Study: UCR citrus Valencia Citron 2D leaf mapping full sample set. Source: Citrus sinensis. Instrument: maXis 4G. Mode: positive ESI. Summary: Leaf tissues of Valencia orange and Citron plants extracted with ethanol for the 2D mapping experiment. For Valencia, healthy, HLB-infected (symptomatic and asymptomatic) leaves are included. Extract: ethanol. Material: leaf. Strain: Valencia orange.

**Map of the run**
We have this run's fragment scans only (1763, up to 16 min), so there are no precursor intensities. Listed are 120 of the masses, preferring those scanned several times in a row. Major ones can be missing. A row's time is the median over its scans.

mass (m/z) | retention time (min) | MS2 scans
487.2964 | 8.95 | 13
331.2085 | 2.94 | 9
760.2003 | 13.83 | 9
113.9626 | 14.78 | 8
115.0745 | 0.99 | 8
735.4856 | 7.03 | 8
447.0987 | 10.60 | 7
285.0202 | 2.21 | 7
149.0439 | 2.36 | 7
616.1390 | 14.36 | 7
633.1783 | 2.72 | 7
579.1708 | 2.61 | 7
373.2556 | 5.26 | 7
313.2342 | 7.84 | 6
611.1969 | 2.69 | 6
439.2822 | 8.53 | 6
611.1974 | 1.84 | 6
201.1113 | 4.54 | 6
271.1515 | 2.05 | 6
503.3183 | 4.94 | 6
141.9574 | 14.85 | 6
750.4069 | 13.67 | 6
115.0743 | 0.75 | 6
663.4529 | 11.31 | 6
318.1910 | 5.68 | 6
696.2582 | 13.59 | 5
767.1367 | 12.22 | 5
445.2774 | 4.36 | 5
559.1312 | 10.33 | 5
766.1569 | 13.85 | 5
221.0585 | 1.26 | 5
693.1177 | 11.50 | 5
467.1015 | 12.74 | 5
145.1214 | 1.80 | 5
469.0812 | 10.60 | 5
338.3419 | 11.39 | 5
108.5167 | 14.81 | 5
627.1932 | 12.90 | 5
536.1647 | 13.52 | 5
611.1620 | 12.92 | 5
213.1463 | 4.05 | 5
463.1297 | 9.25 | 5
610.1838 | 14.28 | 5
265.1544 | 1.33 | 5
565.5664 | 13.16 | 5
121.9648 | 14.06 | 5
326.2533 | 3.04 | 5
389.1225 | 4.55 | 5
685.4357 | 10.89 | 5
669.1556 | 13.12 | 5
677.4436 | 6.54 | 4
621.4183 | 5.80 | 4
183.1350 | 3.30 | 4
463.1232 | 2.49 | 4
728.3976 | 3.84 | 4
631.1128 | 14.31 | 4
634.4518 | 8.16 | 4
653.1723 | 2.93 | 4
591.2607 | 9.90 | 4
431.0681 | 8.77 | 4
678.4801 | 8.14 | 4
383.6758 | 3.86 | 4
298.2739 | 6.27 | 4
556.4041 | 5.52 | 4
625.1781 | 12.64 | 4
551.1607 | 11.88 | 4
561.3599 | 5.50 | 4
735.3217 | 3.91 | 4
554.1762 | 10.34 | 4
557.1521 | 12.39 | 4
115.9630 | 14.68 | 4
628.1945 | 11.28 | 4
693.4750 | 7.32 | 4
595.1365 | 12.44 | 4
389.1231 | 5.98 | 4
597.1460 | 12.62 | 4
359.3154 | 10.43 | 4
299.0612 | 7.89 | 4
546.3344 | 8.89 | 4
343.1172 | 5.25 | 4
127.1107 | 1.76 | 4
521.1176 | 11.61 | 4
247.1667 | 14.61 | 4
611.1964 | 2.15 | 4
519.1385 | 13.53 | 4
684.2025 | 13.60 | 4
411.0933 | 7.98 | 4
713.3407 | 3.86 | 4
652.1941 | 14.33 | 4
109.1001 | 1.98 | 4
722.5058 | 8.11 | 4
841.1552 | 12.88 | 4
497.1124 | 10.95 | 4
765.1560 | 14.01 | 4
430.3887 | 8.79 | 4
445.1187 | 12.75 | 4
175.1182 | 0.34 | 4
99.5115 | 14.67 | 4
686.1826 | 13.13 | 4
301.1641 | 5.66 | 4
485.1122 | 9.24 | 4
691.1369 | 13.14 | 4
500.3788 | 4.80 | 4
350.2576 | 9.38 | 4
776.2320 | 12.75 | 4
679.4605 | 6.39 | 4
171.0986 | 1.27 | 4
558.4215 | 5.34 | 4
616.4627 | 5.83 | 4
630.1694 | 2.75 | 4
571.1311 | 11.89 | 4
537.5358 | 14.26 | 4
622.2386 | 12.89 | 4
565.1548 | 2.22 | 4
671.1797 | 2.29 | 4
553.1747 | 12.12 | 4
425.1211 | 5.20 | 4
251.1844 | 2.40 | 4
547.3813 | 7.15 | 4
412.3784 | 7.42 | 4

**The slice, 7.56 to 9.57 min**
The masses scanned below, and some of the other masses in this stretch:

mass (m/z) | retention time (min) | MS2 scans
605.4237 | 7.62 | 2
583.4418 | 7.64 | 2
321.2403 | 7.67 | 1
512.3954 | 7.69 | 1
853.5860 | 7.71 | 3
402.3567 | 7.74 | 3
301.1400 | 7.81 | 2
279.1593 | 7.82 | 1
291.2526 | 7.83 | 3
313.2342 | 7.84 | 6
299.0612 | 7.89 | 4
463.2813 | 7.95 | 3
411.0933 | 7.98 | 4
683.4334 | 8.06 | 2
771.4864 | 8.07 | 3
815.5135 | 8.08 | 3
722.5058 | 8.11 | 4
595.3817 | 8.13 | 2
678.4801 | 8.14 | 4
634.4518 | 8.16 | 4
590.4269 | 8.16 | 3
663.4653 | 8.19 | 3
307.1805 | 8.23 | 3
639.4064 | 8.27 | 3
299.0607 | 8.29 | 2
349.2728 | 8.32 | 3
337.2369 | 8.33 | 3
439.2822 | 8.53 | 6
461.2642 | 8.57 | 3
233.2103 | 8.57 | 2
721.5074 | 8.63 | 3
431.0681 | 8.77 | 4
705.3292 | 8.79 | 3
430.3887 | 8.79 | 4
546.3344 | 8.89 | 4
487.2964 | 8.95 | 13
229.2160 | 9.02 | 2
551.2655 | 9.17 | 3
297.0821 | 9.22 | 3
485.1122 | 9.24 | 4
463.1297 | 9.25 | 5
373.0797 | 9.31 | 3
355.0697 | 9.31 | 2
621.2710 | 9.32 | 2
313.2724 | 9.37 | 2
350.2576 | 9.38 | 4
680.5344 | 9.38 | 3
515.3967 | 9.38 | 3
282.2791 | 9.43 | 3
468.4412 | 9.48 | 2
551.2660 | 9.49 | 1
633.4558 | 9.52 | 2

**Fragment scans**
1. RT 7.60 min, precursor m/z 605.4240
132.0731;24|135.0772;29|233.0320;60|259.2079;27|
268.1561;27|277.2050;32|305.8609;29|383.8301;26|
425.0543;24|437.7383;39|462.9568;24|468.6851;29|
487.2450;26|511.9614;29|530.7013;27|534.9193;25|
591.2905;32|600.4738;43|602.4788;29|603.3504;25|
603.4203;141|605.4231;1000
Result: Ion formula probably C30H62NaO10+. This scan alone may not settle the call.

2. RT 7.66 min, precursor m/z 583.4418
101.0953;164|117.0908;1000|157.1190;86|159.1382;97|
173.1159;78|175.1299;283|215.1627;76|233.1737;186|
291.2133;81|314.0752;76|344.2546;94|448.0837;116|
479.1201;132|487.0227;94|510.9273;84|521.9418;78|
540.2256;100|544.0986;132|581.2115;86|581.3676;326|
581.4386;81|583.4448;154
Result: Ion formula probably C30H63O10+. (p = 0.86).
Assigned peaks:
  m/z 101.0953 C6H13O+
  m/z 117.0908 C6H13O2+
  m/z 159.1382 C9H19O2+
  m/z 173.1159 C9H17O3+
  m/z 215.1627 C12H23O3+
  m/z 233.1737 C12H25O4+
  m/z 291.2133 C15H31O5+
Possible structures for C30H62O10 [M+H]+ (probability):
  Polidocanol, CCCCCCCCCCCCOCCOCCOCCOCCOCCOCCOCCOCCOCCO: 0.35
  CCCCCCCCCCOCC(C)OCC(C)OCCOCCOCCOCCOCCOCCOCCO: 0.03
  other: 0.62

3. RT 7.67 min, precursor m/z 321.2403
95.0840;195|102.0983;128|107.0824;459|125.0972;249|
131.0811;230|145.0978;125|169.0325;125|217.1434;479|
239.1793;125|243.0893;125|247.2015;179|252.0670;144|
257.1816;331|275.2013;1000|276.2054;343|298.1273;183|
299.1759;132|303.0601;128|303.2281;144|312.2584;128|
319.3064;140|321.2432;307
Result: Ion formula probably C20H33O3+. Some main peaks are unassigned, so the spectrum may be mixed.

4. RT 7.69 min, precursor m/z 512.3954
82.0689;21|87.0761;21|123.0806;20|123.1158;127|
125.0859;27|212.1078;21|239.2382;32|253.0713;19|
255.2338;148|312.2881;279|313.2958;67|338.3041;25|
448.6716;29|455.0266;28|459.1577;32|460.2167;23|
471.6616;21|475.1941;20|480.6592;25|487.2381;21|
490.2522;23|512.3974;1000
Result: Ion formula probably C29H54NO6+. (p = 0.59).
Assigned peaks:
  m/z 123.0806 C8H11O+
  m/z 123.1158 C9H15+
  m/z 212.1078 C14H14NO+
  m/z 239.2382 C16H31O+
  m/z 312.2881 C19H38NO2+
  m/z 338.3041 C21H40NO2+
  m/z 512.3974 precursor

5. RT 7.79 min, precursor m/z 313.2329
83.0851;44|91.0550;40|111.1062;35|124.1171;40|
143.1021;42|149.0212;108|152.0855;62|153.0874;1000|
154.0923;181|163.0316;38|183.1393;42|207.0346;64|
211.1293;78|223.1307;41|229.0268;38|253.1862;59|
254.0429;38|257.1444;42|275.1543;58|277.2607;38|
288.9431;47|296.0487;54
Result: Tentatively Luperox 101, CC(C)(C)OOC(C)(C)CCC(C)(C)OOC(C)(C)C (C16H34O4, [M+Na]+). This ion alone may not settle the call. (p = 0.61).
Assigned peaks:
  m/z 83.0851 C6H11+
  m/z 153.0874 C7H14NaO2+
  m/z 211.1293 C10H20NaO3+

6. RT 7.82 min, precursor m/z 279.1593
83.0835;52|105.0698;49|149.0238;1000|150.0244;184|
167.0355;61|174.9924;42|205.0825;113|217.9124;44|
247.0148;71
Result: C16H23O4+; most likely C16H22O4 as [M+H]+. No structure assigned. This scan alone may not settle the call. (p = 0.91).
Assigned peaks:
  m/z 105.0698 C8H9+
  m/z 149.0238 C8H5O3+
Possible structures for C16H22O4 [M+H]+ (probability):
  Diisobutyl phthalate, CC(C)COC(=O)c1ccccc1C(=O)OCC(C)C: 0.06
  Dibutyl phthalate, CCCCOC(=O)c1ccccc1C(=O)OCCCC: 0.05
  Octyl hydrogen phthalate, CCCCCCCCOC(=O)c1ccccc1C(=O)O: 0.03
  other: 0.86

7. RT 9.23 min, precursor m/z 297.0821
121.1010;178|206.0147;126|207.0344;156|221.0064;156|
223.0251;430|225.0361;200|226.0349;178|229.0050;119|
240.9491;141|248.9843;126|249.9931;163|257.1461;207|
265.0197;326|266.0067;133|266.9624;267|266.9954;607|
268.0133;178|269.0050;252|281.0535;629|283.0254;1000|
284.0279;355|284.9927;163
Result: Likely siloxane background ion. This scan alone may not settle the call. (p = 0.93)

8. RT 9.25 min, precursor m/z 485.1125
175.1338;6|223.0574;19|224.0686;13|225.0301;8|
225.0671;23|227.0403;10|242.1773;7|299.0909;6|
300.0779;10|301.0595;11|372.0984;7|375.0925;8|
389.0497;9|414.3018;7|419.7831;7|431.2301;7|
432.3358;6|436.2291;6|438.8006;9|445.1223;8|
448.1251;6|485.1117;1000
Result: Ion formula probably C23H21F3N2NaO3S+. This ion alone may not settle the call. (p = 0.78)

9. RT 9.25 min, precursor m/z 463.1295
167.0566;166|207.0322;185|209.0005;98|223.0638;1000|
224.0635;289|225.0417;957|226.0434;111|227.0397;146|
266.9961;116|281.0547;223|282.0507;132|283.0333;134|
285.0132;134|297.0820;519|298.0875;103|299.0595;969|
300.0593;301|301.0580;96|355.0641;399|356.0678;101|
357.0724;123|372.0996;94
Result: No formula scored well. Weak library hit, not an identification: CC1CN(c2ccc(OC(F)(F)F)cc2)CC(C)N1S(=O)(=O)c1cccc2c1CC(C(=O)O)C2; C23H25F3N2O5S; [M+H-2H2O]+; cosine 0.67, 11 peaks.

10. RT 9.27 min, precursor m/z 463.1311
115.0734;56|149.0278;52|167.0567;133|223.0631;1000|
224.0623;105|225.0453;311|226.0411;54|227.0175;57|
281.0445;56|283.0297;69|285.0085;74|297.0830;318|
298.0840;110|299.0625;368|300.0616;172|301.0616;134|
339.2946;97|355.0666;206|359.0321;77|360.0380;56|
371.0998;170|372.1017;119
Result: Likely siloxane background ion. (p = 0.59)

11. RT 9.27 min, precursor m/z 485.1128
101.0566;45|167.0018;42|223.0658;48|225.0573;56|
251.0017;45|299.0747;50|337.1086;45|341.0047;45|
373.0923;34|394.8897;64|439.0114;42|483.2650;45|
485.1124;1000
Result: Ion formula probably C23H21F3N2NaO3S+. This ion alone may not settle the call. (p = 0.76).
Assigned peaks:
  m/z 225.0573 C11H13O3S+
  m/z 485.1124 precursor

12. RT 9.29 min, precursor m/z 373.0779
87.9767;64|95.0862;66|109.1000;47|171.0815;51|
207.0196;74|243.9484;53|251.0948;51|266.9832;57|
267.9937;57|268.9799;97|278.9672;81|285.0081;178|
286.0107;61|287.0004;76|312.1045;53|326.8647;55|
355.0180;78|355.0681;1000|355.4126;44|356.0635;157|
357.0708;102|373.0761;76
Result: Likely OC(c1ccccn1)c1cc(C(F)(F)F)nc2c(C(F)(F)F)cccc12 (C17H10F6N2O, [M+H]+). (p = 0.72).
Assigned peaks:
  m/z 95.0862 C7H11+
  m/z 285.0081 C12H2F5N2O+ loss of C5H9F
  m/z 355.0681 C17H9F6N2+ loss of H2O
  m/z 373.0761 precursor
Possible structures for C17H10F6N2O [M+H]+ (probability):
  OC(c1ccccn1)c1cc(C(F)(F)F)nc2c(C(F)(F)F)cccc12: 0.72
  other: 0.28

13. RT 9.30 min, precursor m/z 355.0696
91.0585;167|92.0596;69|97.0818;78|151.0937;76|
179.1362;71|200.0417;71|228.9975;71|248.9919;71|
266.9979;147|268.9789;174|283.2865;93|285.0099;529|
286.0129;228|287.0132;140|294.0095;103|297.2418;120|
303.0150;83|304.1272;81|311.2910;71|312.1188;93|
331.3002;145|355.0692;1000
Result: Ion formula probably C24H12NaO2+. May be an in-source fragment. Some main peaks are unassigned, so the spectrum may be mixed.

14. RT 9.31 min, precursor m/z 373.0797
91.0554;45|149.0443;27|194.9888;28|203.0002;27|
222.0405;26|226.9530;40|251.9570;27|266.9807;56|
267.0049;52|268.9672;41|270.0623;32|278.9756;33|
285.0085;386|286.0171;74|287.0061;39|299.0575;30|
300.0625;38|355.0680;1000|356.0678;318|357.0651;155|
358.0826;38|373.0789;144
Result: Likely siloxane background ion. (p = 0.95)

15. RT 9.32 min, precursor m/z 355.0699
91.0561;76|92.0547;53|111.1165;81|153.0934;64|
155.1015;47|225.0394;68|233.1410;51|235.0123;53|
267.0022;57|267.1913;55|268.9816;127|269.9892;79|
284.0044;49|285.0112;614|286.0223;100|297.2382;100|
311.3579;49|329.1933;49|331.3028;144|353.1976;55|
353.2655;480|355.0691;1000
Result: Ion formula probably C24H12NaO2+. May be an in-source fragment. Some main peaks are unassigned, so the spectrum may be mixed.

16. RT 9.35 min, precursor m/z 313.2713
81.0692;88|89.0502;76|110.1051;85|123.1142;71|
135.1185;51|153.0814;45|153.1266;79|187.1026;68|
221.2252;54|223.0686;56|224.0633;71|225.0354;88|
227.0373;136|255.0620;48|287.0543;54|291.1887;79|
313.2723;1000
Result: Ion formula probably C19H37O3+. This scan alone may not settle the call.

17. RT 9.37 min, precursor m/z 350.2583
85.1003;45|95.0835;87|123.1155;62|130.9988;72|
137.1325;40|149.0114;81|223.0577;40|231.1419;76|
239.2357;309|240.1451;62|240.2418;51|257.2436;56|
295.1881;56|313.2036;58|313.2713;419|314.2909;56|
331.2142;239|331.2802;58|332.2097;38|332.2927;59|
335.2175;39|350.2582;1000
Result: Fragments with one fitting formula: 137.1325 C10H17+, 85.1003 C6H13+. No formula scored well. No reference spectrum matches.

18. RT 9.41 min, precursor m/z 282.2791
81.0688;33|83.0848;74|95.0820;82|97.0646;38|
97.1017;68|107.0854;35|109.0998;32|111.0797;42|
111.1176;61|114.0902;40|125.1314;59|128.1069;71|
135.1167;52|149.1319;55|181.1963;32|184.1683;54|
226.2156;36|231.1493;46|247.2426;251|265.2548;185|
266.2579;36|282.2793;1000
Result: Tentatively the lipid FA 18:1 amide (C18H35NO, [M+H]+). (p = 0.57).
Assigned peaks:
  m/z 81.0688 C6H9+
  m/z 83.0848 C6H11+
  m/z 97.0646 C6H9O+
  m/z 97.1017 C7H13+
  m/z 107.0854 C8H11+
  m/z 109.0998 C8H13+
  m/z 111.0797 C7H11O+
  m/z 111.1176 C8H15+
  m/z 114.0902 C6H12NO+
  m/z 125.1314 C9H17+
  m/z 128.1069 C7H14NO+
  m/z 135.1167 C10H15+
  m/z 149.1319 C11H17+
  m/z 184.1683 C11H22NO+ loss of C7H14
  m/z 226.2156 C14H28NO+ loss of C4H8
  m/z 247.2426 C18H31+ loss of H2O + NH3
  m/z 282.2793 precursor

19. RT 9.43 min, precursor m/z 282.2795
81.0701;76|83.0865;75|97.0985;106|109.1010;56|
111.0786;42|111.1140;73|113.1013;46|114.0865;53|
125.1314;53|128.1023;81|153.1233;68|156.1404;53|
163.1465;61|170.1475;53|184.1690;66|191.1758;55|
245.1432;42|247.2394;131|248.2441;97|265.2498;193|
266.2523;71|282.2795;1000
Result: Probably FA 18:1 amide, C18H35NO, as [M+H]+.

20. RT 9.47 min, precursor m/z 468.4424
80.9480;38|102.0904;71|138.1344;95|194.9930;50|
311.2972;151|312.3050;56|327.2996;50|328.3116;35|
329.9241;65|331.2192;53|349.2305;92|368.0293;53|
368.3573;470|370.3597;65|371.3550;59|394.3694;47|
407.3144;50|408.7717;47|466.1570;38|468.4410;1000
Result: The ion is C29H58NO3+. This scan alone may not settle the call.

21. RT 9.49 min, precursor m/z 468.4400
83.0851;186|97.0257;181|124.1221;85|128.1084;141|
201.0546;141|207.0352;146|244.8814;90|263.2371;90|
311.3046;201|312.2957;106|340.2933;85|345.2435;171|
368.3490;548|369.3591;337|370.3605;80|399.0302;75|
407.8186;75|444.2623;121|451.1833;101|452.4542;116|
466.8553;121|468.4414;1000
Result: Ion formula probably C29H58NO3+.

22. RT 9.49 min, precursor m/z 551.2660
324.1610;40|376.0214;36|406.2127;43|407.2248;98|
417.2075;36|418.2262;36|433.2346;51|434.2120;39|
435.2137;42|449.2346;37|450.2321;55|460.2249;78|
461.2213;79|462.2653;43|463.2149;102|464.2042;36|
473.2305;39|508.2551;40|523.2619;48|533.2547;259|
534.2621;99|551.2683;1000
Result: Losses from the precursor: H2O to 533.2547. Formula candidates: C33H35N4O4+, score 0.17; C30H36FN4O5+, score 0.10. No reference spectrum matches.

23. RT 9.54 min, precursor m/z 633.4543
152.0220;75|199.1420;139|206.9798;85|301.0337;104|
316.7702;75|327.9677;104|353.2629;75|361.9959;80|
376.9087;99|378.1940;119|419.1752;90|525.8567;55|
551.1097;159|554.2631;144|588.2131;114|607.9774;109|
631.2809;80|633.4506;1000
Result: Ion formula probably C32H66NaO10+. This ion alone may not settle the call.

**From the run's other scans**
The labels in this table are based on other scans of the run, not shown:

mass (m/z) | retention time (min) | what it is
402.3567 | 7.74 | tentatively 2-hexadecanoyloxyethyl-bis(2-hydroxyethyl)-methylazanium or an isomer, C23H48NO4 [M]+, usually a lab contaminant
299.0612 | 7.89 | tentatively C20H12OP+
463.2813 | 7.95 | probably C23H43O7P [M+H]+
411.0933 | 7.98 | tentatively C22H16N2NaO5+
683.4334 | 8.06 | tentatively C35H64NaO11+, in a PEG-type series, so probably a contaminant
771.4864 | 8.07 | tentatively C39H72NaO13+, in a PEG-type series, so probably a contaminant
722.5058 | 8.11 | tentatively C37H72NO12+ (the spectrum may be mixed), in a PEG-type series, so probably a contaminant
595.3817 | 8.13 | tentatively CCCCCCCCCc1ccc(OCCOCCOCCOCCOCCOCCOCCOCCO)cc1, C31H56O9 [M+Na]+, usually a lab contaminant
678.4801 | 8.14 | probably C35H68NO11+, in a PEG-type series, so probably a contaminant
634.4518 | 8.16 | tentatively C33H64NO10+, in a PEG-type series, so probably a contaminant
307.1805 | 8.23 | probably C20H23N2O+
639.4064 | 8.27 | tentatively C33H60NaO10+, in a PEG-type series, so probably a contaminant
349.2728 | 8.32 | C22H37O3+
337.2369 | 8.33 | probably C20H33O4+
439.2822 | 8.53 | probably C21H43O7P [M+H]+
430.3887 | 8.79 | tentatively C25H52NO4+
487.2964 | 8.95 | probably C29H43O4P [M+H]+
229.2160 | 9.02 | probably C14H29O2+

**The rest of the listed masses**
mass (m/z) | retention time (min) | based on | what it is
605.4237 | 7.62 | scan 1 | tentatively C30H62NaO10+
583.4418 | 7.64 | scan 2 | tentatively C30H63O10+
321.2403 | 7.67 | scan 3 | tentatively C20H33O3+ (the spectrum may be mixed)
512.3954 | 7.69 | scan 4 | tentatively C29H54NO6+
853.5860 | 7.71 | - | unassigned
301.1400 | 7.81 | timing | probably [M+Na]+ of the molecule that gives 279.1593 (C16H22O4)
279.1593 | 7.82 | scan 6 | probably C16H22O4 [M+H]+
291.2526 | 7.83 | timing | probably [M+H]+ of the molecule that gives 313.2342 (tentatively Luperox 101), usually a lab contaminant
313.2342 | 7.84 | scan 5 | tentatively Luperox 101, C16H34O4 [M+Na]+, usually a lab contaminant
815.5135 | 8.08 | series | likely a PEG-type polymer or detergent, one of a series 44.026 Da apart in neutral mass
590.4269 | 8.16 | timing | probably [M+NH4]+ of the molecule that gives 595.3817 (tentatively CCCCCCCCCc1ccc(OCCOCCOCCOCCOCCOCCOCCOCCO)cc1), usually a lab contaminant
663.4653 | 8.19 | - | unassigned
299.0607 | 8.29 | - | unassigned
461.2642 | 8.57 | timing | probably [M+Na]+ of the molecule that gives 439.2822 (C21H43O7P)
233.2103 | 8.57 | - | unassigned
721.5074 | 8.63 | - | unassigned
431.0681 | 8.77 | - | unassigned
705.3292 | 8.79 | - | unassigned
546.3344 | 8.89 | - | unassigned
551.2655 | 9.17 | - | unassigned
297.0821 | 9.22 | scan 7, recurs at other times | probably a siloxane background ion (perhaps background, or a peak's tail)
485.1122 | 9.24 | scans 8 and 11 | tentatively C23H21F3N2NaO3S+
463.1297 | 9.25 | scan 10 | probably a siloxane background ion
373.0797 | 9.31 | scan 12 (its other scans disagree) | likely OC(c1ccccn1)c1cc(C(F)(F)F)nc2c(C(F)(F)F)cccc12, C17H10F6N2O [M+H]+
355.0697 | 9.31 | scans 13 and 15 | tentatively C24H12NaO2+ (the spectrum may be mixed)
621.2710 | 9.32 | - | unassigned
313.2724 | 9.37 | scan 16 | tentatively C19H37O3+
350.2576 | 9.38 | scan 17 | unassigned
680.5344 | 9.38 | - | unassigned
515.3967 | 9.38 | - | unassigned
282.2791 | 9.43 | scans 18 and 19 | likely FA 18:1 amide, C18H35NO [M+H]+, usually a lab contaminant
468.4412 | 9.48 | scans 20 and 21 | probably C29H58NO3+
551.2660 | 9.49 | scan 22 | unassigned
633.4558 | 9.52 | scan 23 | tentatively C32H66NaO10+

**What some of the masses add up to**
- At 7.82 min, 2 masses probably come from one molecule, C16H22O4: 279.1593 [M+H]+ and 301.1400 [M+Na]+.
- At 7.84 min, 2 masses probably come from one molecule, tentatively Luperox 101 (C16H34O4), usually a lab contaminant: 313.2342 [M+Na]+ and 291.2526 [M+H]+.
- At 8.13 min, 2 masses probably come from one molecule, tentatively CCCCCCCCCc1ccc(OCCOCCOCCOCCOCCOCCOCCOCCO)cc1 (C31H56O9), usually a lab contaminant: 595.3817 [M+Na]+ and 590.4269 [M+NH4]+.
- At 8.53 min, 2 masses probably come from one molecule, C21H43O7P: 439.2822 [M+H]+ and 461.2642 [M+Na]+.